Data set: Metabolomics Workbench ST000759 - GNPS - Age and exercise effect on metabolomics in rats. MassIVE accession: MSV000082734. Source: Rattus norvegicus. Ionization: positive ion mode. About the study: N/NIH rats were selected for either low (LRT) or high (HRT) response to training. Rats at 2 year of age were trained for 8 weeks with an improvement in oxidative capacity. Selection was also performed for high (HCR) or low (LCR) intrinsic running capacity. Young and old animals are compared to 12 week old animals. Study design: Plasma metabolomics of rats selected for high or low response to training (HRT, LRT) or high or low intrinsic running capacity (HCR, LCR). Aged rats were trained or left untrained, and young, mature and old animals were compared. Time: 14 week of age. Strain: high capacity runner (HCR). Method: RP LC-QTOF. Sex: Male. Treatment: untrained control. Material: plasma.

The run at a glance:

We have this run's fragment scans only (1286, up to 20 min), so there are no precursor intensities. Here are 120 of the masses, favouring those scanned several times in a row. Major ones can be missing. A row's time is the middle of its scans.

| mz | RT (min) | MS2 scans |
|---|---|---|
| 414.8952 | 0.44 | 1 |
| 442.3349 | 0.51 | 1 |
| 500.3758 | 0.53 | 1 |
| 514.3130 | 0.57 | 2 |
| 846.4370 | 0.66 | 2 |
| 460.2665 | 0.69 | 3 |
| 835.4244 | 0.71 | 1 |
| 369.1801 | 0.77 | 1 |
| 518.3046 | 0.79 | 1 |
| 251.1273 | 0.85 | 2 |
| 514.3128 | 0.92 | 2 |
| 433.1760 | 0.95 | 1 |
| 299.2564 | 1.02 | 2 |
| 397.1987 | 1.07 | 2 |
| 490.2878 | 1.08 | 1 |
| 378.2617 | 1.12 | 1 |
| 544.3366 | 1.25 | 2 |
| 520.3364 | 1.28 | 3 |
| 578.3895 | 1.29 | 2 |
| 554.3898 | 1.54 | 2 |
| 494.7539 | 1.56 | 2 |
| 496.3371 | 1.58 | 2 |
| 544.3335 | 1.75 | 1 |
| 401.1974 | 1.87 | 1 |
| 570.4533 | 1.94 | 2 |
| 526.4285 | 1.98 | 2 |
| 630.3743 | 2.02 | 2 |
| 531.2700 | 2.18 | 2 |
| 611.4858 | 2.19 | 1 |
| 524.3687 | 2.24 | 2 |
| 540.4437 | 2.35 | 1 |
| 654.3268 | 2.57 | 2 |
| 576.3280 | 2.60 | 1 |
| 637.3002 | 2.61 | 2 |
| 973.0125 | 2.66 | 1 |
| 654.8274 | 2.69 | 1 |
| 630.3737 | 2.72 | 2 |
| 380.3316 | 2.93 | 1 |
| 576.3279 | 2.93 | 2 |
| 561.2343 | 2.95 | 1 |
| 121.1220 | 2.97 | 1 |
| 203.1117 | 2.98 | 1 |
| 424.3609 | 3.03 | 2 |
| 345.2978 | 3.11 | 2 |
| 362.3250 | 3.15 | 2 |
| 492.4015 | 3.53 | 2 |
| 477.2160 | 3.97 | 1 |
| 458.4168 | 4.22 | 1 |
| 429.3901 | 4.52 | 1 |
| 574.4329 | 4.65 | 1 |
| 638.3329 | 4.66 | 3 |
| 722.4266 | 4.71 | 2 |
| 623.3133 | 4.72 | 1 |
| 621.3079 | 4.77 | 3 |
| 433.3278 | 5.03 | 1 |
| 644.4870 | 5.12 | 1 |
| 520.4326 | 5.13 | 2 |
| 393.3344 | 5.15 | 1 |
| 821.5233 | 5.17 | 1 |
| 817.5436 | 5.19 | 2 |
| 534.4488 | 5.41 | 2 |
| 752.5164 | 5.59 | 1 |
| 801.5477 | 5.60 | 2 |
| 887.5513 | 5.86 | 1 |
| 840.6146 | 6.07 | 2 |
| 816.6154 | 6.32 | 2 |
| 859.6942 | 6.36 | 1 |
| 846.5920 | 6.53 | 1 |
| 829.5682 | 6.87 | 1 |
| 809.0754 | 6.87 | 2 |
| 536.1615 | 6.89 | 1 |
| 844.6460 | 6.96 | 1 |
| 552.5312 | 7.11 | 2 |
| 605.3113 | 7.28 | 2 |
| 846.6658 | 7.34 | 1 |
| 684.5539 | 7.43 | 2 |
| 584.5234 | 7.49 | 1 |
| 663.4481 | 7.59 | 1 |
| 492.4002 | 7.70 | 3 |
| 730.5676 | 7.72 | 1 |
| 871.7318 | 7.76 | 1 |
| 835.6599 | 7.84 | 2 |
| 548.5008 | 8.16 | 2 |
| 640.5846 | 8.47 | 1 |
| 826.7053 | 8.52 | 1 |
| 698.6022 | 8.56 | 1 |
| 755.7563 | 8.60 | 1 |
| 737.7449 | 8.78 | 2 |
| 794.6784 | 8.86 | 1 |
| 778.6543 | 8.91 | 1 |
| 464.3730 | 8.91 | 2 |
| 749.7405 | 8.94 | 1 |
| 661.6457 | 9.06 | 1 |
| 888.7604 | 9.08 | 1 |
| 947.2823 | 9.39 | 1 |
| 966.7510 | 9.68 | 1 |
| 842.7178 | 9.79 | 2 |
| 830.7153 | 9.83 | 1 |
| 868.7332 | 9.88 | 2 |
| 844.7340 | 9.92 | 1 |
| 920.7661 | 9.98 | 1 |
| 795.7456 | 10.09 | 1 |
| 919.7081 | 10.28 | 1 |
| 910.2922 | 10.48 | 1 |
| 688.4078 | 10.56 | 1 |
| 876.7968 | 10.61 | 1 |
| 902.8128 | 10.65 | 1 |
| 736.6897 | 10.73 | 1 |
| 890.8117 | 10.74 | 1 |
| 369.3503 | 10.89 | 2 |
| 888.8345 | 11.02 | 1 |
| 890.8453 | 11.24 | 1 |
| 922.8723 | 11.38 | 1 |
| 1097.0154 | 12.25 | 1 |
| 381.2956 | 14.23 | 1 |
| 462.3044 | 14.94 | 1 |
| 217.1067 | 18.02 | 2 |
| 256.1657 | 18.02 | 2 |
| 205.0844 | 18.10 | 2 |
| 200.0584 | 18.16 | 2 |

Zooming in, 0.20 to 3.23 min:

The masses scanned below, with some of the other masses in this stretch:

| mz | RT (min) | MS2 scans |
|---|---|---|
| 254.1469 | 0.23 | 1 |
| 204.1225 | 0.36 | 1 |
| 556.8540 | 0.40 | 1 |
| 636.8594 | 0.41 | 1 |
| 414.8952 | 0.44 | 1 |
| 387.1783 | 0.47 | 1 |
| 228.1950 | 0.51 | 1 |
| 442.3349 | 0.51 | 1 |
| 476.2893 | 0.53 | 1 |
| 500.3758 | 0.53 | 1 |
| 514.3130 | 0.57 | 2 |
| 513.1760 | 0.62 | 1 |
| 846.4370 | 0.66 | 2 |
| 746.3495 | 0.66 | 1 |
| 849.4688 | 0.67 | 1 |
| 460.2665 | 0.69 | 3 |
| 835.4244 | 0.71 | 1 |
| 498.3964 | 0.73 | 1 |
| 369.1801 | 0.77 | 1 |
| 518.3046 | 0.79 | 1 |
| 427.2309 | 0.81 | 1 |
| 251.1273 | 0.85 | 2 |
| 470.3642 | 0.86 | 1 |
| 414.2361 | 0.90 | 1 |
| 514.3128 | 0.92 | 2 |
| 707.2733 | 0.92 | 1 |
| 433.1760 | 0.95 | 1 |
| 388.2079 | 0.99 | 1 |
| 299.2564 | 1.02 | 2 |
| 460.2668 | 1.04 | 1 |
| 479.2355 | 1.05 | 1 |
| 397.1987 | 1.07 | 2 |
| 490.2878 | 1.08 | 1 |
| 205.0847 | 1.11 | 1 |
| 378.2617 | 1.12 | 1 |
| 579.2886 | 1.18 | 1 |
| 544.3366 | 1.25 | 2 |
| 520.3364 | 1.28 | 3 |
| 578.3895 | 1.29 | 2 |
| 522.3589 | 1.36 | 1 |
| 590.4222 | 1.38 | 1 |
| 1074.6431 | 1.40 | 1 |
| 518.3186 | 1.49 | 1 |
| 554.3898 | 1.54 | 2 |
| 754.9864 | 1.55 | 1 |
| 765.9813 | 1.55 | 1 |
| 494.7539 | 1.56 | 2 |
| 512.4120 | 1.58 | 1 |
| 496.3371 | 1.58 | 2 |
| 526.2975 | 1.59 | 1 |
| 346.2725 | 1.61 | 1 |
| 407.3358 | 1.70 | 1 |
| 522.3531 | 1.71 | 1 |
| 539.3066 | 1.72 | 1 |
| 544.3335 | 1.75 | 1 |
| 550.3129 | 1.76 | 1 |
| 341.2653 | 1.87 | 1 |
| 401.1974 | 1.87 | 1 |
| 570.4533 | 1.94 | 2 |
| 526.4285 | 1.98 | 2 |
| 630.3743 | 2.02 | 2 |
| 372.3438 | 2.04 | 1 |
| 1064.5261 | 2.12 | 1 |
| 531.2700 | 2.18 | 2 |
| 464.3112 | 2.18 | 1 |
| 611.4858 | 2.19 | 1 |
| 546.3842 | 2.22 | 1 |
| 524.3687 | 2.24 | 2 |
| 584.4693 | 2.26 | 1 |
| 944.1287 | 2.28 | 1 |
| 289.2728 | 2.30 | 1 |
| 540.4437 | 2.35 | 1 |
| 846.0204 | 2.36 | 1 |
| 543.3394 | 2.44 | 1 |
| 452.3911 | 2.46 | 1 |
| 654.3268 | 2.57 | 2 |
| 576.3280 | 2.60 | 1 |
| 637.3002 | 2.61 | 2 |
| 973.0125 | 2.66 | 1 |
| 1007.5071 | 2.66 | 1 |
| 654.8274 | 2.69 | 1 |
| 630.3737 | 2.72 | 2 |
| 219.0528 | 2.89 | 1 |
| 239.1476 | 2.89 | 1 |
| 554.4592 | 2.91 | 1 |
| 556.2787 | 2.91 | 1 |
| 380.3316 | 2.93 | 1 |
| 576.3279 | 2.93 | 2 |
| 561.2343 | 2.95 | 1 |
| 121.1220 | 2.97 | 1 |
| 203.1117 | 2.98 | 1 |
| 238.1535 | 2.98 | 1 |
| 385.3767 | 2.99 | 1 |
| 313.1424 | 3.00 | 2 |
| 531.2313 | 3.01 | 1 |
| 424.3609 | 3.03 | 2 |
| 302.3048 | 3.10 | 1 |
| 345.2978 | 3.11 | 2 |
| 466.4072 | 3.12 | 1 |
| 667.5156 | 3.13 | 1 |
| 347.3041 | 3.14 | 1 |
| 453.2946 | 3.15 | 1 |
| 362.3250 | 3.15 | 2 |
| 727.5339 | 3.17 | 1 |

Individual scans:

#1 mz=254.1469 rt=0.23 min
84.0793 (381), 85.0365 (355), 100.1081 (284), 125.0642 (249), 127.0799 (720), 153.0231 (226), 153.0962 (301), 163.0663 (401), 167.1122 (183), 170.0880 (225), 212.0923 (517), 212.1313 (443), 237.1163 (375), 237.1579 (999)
Formula: undetermined. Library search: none.

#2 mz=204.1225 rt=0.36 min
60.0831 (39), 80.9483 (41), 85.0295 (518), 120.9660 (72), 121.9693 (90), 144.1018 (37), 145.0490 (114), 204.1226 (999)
The ion is C9H18NO4+. (p = 1.00).
Peak formulas, by exact mass:
204.1226 = precursor
145.0490 = C6H9O4+
144.1018 = C7H14NO2+
85.0295 = C4H5O2+

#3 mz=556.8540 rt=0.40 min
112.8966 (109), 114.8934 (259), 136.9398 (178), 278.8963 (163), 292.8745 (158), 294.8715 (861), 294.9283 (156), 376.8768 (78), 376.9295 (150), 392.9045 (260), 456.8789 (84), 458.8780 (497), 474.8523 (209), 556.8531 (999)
Likely inorganic or metal-containing ion. (p = 0.80)

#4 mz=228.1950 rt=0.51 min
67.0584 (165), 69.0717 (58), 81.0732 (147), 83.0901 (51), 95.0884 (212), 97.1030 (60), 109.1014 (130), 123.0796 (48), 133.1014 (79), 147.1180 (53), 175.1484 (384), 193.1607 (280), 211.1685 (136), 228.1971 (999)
The ion is C13H26NO2+.

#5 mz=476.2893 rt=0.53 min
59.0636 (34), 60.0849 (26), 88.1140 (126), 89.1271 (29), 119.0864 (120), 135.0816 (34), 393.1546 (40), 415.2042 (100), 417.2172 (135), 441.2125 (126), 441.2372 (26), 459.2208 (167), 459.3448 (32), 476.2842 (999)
Mass differences fit C3H9N to 417.2172. Small ions: 135.0816 C9H11O+, 119.0864 C9H11+. Formula: undetermined. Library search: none.

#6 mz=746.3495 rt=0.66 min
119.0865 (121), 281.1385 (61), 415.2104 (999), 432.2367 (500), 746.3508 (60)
Small ions: 119.0865 C9H11+. Formula candidates: C42H52NO11+, score 0.16. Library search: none.

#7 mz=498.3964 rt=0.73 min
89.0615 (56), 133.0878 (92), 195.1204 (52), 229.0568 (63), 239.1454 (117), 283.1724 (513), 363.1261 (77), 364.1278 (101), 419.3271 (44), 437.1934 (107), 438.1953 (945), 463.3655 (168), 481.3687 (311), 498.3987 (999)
Best ion formula, uncertain: C25H56NO8+. The call may need more than this one scan.

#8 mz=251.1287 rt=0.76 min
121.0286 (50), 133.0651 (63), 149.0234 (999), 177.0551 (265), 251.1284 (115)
Likely formula C14H18O4 ([M+H]+, ion C14H19O4+). (p = 0.92). Likely class: Benzene and substituted derivatives.
Candidates for C14H18O4 [M+H]+, with the chance of each:
Dipropyl phthalate, CCCOC(=O)c1ccccc1C(=O)OCCC, p=0.07
Diisopropyl phthalate, CC(C)OC(=O)c1ccccc1C(=O)OC(C)C, p=0.06
2-O-butyl 1-O-ethyl benzene-1,2-dicarboxylate, CCCCOC(=O)c1ccccc1C(=O)OCC, p=0.03
other, p=0.84
Peak formulas, by exact mass:
251.1284 = precursor
177.0551 = C10H9O3+
149.0234 = C8H5O3+
133.0651 = C9H9O+
121.0286 = C7H5O2+

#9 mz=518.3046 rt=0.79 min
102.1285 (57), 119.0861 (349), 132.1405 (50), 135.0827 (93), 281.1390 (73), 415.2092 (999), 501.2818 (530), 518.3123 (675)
Mass differences fit NH3 to 501.2818. Small ions: 119.0861 C9H11+, 102.1285 C6H16N+. Formula: undetermined. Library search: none.

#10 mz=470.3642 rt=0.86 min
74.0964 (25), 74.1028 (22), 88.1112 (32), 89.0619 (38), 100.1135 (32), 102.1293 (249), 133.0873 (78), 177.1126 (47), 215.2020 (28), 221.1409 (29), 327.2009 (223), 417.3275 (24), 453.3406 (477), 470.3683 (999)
Likely formula C23H48O8 ([M+NH4]+, ion C23H52NO8+). (p = 0.96). Likely class: Organooxygen compounds.
Candidates for C23H48O8 [M+NH4]+, with the chance of each:
CCCCCCCCCOCCOCCOCCOCCOCCOCCOCCO, p=0.45
other, p=0.55
Peak formulas, by exact mass:
470.3683 = precursor
453.3406 = C23H49O8+
327.2009 = C14H31O8+
215.2020 = C13H27O2+
177.1126 = C8H17O4+

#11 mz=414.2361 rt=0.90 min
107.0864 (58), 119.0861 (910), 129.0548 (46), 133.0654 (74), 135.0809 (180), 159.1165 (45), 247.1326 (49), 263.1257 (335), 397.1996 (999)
Small ions: 119.0861 C9H11+, 107.0864 C8H11+. Formula candidates: C23H32N3O4+, score 0.27. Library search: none.

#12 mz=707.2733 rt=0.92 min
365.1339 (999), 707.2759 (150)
Tentatively Di(propylene glycol) dibenzoate, CC(COCC(C)OC(=O)c1ccccc1)OC(=O)c1ccccc1 or a related isomer (C20H22O5, [2M+Na]+). This ion alone may not settle the call. (p = 0.55)

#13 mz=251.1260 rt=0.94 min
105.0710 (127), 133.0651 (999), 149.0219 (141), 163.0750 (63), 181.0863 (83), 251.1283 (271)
Best ion formula, uncertain: C14H19O4+. (p = 0.81). Likely class: Benzene and substituted derivatives.
Peak formulas, by exact mass:
251.1283 = precursor
181.0863 = C10H13O3+
163.0750 = C10H11O2+
133.0651 = C9H9O+
105.0710 = C8H9+

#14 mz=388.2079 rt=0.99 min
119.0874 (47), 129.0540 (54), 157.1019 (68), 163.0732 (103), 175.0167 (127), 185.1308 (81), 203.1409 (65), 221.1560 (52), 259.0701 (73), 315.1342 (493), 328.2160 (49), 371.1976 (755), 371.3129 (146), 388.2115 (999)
Mass differences fit C8H13NO5 to 185.1308. Small ions: 157.1019 C12H13+. Formula: undetermined. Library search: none.

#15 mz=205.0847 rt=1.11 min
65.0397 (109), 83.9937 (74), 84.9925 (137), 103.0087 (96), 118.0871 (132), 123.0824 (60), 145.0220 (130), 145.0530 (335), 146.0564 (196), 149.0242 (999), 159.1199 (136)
The ion is C12H13O3+. (p = 0.98).
Candidates for C12H14O4 [M+H-H2O]+, with the chance of each:
Diethyl phthalate, CCOC(=O)c1ccccc1C(=O)OCC, p=0.09
Monobutyl phthalate, CCCCOC(=O)c1ccccc1C(=O)O, p=0.03
other, p=0.88
Peak formulas, by exact mass:
149.0242 = C8H5O3+
84.9925 = C3HO3+
65.0397 = C5H5+

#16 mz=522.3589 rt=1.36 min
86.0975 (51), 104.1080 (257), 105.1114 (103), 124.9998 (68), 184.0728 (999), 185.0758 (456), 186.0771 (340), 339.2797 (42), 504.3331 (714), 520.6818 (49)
Small ions: 104.1080 C5H14NO+, 86.0975 C5H12N+. Often a marker: 104.1080 (choline); isomers are possible. Formula: undetermined. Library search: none.

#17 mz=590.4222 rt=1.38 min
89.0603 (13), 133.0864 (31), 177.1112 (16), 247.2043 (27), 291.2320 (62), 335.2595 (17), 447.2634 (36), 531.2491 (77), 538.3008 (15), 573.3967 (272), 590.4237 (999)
Likely formula C31H56O9 ([M+NH4]+, ion C31H60NO9+). (p = 0.93).
Candidates for C31H56O9 [M+NH4]+, with the chance of each:
CCCCCCCCCc1ccc(OCCOCCOCCOCCOCCOCCOCCOCCO)cc1, p=0.43
CCCCCCC(C)(C)c1ccc(OCCOCCOCCOCCOCCOCCOCCOCCO)cc1, p=0.11
CCCCC(CCCC)c1ccc(OCCOCCOCCOCCOCCOCCOCCOCCO)cc1, p=0.04
CCC(C)CCC(CC)c1ccc(OCCOCCOCCOCCOCCOCCOCCOCCO)cc1, p=0.04
other, p=0.38
Peak formulas, by exact mass:
590.4237 = precursor
573.3967 = C31H57O9+
291.2320 = C19H31O2+
247.2043 = C17H27O+

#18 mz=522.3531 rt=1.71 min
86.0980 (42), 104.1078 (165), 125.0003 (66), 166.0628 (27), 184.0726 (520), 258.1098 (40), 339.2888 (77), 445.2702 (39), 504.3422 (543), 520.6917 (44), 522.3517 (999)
lysophosphatidylcholine; LPC 18:1; C26H52NO7P; [M+H]+.
Peak formulas, by exact mass:
522.3517 = precursor
504.3422 = C26H51NO6P+
445.2702 = C23H42O6P+
339.2888 = C21H39O3+
258.1098 = C8H21NO6P+
184.0726 = C5H15NO4P+
166.0628 = C5H13NO3P+
125.0003 = C2H6O4P+
104.1078 = C5H14NO+

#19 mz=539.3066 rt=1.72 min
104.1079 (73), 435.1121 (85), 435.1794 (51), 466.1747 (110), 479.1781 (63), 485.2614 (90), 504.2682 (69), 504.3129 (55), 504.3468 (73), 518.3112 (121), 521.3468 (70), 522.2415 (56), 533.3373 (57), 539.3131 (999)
Small ions: 104.1079 C5H14NO+. Often a marker: 104.1079 (choline); isomers are possible. Formula: undetermined. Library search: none.

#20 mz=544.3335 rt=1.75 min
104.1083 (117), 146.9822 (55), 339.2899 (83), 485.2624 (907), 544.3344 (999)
Elutes with scan 18, and together they fit one molecule, C26H52NO7P, as [M+H]+ there and [M+Na]+ here. C26H52NO7P, [M+Na]+: LPC 18:1 or an isomer (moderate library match).
Peak formulas, by exact mass:
544.3344 = precursor
485.2624 = C23H43NaO7P+
339.2899 = C21H39O3+
146.9822 = C2H5NaO4P+

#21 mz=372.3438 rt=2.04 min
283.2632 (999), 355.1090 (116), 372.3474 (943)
The ion is C22H46NO3+. (p = 0.97).
Peak formulas, by exact mass:
372.3474 = precursor
283.2632 = C18H35O2+

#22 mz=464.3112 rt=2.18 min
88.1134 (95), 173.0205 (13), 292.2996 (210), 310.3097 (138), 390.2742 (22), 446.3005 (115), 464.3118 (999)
[M+H]+ of C23H46NO6P. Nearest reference: LPE O-18:2; the fit is partial.
Peak formulas, by exact mass:
464.3118 = precursor
446.3005 = C23H45NO5P+
310.3097 = C20H40NO+
292.2996 = C20H38N+
173.0205 = C3H10O6P+

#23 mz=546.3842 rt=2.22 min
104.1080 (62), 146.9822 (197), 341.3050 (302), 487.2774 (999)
Best ion formula, uncertain: C27H58NNaO6P+.

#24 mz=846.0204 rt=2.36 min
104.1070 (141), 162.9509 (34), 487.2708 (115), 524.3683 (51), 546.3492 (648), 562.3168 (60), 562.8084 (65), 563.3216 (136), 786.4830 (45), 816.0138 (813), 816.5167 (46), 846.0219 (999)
Mass differences fit CH2O to 816.0138. Small ions: 104.1070 C5H14NO+. Often a marker: 104.1070 (choline); isomers are possible. Formula: undetermined. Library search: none.

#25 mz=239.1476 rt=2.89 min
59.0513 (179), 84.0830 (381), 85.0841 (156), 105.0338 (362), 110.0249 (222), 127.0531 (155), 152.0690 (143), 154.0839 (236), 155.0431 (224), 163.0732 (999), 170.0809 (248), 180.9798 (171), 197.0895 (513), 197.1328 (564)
Formula: undetermined. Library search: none.

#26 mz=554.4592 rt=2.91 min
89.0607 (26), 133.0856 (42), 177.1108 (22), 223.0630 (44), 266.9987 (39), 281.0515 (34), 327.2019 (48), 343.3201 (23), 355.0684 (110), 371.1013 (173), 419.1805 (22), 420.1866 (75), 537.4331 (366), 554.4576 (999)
Tentatively CCCCCCCCCCCCCCCOCCOCCOCCOCCOCCOCCOCCO or a related isomer (C29H60O8, [M+NH4]+). (p = 0.52). Likely class: Organooxygen compounds.
Peak formulas, by exact mass:
554.4576 = precursor
537.4331 = C29H61O8+
327.2019 = C14H31O8+

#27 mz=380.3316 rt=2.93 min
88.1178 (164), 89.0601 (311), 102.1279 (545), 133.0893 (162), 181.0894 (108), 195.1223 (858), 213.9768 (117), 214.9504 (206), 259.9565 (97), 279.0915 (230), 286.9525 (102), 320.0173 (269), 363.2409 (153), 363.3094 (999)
Mass differences fit NH3 to 363.3094. Small ions: 102.1279 C6H16N+, 89.0601 C4H9O2+. Often a marker: 89.0601 (polyethylene glycol unit); isomers are possible. Formula: undetermined. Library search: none.

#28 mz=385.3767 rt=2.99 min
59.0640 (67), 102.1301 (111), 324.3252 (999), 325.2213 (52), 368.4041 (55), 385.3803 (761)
Formula candidates: C23H49N2O2+, score 0.32. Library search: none.

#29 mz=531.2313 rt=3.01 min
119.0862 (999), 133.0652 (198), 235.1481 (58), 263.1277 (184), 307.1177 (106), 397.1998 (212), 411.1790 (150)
Small ions: 119.0862 C9H11+. Formula candidates: C25H40O10P+, score 0.12. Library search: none.

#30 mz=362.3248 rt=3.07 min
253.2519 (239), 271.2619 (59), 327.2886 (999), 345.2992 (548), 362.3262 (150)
Probably MG 17:0, C20H40O4, as [M+NH4]+. (p = 0.83).
Peak formulas, by exact mass:
362.3262 = precursor
345.2992 = C20H41O4+
327.2886 = C20H39O3+
271.2619 = C17H35O2+
253.2519 = C17H33O+

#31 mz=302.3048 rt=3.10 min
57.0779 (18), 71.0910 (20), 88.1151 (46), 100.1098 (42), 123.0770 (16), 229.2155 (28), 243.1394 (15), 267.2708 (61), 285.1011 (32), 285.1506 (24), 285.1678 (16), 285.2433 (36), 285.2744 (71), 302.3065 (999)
Best ion formula, uncertain: C18H40NO2+. A better scan would help confirm this.

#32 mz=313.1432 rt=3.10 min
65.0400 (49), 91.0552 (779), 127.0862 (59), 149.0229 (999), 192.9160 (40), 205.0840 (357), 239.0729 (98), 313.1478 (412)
Tentatively Benzyl butyl phthalate, CCCCOC(=O)c1ccccc1C(=O)OCc1ccccc1 or a related isomer (C19H20O4, [M+H]+). (p = 0.69). Likely class: Benzene and substituted derivatives. A better scan would help confirm this.
Peak formulas, by exact mass:
149.0229 = C8H5O3+
91.0552 = C7H7+

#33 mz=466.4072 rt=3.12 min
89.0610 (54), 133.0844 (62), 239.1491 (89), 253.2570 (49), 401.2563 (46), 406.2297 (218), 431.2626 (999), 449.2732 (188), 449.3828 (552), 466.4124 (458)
Likely formula C25H52O6 ([M+NH4]+, ion C25H56NO6+).

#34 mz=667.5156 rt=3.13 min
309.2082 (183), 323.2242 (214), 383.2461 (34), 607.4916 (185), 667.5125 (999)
Formula candidates: C45H67N2O2+, score 0.30. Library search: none.

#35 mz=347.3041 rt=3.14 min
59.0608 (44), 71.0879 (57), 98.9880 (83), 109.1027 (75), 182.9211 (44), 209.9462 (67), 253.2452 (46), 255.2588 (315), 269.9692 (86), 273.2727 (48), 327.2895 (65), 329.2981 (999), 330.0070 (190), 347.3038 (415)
Best ion formula, uncertain: C20H41O4+. What was isolated is the M+2 isotope of that ion.

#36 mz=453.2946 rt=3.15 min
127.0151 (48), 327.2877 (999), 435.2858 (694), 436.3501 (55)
Likely formula C22H45O7P ([M+H]+, ion C22H46O7P+). (p = 0.84). Likely class: Glycerophospholipids.
Candidates for C22H45O7P [M+H]+, with the chance of each:
CCCCCCCCCCCCCCCCC(=O)OCC(O)COP(=O)(OC)OC (in silico), p=0.15
other, p=0.85
Peak formulas, by exact mass:
435.2858 = C22H44O6P+
327.2877 = C20H39O3+
127.0151 = C2H8O4P+

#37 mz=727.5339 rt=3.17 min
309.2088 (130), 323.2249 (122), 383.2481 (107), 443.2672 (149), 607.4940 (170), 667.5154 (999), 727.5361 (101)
Mass differences fit C2H4O2 to 667.5154. Formula candidates: C40H76N2O7P+, score 0.22. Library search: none.

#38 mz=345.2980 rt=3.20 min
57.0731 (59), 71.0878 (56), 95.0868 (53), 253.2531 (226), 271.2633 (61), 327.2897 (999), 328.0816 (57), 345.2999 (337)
Comes out with scan 30, and together they fit one molecule, C20H40O4, as [M+NH4]+ there and [M+H]+ here. That would make the ion C20H41O4+.
Peak formulas, by exact mass:
345.2999 = precursor
327.2897 = C20H39O3+
271.2633 = C17H35O2+
253.2531 = C17H33O+
95.0868 = C7H11+

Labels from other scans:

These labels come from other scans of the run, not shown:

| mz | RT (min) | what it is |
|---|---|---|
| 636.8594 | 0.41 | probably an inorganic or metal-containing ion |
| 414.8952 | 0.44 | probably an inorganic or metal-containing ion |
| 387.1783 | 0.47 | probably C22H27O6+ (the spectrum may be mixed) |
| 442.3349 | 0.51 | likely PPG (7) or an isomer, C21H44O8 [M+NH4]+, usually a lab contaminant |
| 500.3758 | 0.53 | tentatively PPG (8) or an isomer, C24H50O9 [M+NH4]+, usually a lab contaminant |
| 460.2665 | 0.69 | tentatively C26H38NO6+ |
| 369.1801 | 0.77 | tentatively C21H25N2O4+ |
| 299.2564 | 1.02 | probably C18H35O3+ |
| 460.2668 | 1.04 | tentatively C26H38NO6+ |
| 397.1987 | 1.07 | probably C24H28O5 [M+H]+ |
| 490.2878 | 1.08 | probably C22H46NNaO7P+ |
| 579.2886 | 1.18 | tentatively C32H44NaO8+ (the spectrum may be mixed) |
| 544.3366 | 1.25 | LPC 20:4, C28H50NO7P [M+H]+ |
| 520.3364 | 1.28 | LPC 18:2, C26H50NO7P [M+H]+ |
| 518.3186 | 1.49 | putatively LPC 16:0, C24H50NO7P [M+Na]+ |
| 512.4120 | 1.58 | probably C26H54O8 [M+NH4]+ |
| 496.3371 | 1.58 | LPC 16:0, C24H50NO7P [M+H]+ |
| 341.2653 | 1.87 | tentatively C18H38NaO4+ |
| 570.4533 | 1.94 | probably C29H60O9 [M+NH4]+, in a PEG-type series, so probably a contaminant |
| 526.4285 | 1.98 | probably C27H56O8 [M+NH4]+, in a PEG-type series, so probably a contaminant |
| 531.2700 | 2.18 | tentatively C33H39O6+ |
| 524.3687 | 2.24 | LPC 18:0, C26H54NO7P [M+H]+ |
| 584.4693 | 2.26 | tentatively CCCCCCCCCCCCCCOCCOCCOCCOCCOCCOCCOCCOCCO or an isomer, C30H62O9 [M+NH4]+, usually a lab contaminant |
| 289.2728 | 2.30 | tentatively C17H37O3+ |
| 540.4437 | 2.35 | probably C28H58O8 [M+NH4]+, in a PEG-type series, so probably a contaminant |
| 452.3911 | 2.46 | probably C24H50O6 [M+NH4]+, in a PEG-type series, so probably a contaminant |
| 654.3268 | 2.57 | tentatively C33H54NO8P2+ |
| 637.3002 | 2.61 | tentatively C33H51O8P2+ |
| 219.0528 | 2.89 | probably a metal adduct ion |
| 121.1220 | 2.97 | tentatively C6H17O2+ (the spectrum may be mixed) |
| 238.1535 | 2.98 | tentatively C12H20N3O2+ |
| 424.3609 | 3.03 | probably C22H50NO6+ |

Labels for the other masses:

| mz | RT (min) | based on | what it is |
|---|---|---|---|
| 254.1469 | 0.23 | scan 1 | unassigned |
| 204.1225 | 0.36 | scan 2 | C9H18NO4+ |
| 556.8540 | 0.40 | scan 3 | probably an inorganic or metal-containing ion |
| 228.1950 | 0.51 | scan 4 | probably C13H26NO2+ |
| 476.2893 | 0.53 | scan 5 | unassigned |
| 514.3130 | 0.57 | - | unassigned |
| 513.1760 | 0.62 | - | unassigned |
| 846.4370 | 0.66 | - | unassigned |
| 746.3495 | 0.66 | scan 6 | unassigned |
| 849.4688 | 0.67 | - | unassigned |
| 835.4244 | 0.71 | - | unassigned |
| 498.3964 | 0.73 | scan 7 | tentatively C25H56NO8+ |
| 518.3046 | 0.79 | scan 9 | unassigned |
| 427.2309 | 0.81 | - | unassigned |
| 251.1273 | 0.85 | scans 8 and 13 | probably C14H18O4 [M+H]+ |
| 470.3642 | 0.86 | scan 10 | probably C23H48O8 [M+NH4]+ |
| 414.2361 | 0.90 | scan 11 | unassigned |
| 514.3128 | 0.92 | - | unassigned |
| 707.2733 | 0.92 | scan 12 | tentatively Di(propylene glycol) dibenzoate or an isomer, C20H22O5 [2M+Na]+, usually a lab contaminant |
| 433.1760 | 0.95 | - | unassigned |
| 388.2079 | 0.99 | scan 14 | unassigned |
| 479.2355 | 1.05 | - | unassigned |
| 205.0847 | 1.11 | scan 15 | C12H13O3+ |
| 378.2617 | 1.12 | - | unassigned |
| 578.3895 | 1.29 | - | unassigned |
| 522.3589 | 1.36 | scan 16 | unassigned |
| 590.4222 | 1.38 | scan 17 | probably C31H56O9 [M+NH4]+ |
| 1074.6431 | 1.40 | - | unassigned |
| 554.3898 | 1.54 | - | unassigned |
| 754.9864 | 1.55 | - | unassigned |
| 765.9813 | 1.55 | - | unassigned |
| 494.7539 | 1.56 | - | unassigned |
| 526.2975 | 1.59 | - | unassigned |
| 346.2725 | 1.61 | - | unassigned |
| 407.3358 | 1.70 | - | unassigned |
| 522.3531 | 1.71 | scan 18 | LPC 18:1, C26H52NO7P [M+H]+ |
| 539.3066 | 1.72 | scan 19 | unassigned |
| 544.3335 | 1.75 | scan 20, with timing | probably [M+Na]+ of the molecule that gives 522.3531 (LPC 18:1) |
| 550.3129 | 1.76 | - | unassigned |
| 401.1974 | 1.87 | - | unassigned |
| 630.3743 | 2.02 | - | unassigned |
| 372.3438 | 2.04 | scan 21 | C22H46NO3+ |
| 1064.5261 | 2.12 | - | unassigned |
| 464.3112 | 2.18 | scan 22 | tentatively LPE O-18:2 or an isomer, C23H46NO6P [M+H]+ |
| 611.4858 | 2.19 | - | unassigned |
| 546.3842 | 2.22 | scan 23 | tentatively C27H58NNaO6P+ |
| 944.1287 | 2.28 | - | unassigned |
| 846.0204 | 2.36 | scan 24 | unassigned |
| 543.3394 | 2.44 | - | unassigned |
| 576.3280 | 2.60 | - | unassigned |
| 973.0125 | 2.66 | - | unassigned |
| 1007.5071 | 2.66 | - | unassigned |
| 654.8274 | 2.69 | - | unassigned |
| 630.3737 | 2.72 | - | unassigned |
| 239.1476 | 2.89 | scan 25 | unassigned |
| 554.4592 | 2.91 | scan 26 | tentatively CCCCCCCCCCCCCCCOCCOCCOCCOCCOCCOCCOCCO or an isomer, C29H60O8 [M+NH4]+, usually a lab contaminant |
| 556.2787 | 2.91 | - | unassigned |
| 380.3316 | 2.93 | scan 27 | unassigned |
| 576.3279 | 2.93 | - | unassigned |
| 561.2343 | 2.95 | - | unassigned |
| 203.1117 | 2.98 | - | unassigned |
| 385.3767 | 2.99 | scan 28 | unassigned |
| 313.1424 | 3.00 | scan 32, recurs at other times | tentatively Benzyl butyl phthalate or an isomer, C19H20O4 [M+H]+, usually a lab contaminant (perhaps background, or a peak's tail) |
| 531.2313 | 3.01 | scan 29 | unassigned |
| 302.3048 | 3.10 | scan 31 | tentatively C18H40NO2+ |
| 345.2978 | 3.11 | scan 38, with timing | probably [M+H]+ of the molecule that gives 362.3250 (likely MG 17:0) |
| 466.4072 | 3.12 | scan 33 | probably C25H52O6 [M+NH4]+ |
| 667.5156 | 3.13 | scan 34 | unassigned |
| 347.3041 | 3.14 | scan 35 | perhaps an isotope peak of C20H41O4+ |
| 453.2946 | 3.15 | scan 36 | probably C22H45O7P [M+H]+ |
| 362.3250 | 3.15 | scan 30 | likely MG 17:0, C20H40O4 [M+NH4]+ |
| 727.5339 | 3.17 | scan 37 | unassigned |

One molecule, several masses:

- At 1.71 min, 2 masses probably come from one molecule, LPC 18:1 (C26H52NO7P): 522.3531 [M+H]+ and 544.3335 [M+Na]+.
- At 3.15 min, 2 masses probably come from one molecule, likely MG 17:0 (C20H40O4): 362.3250 [M+NH4]+ and 345.2978 [M+H]+.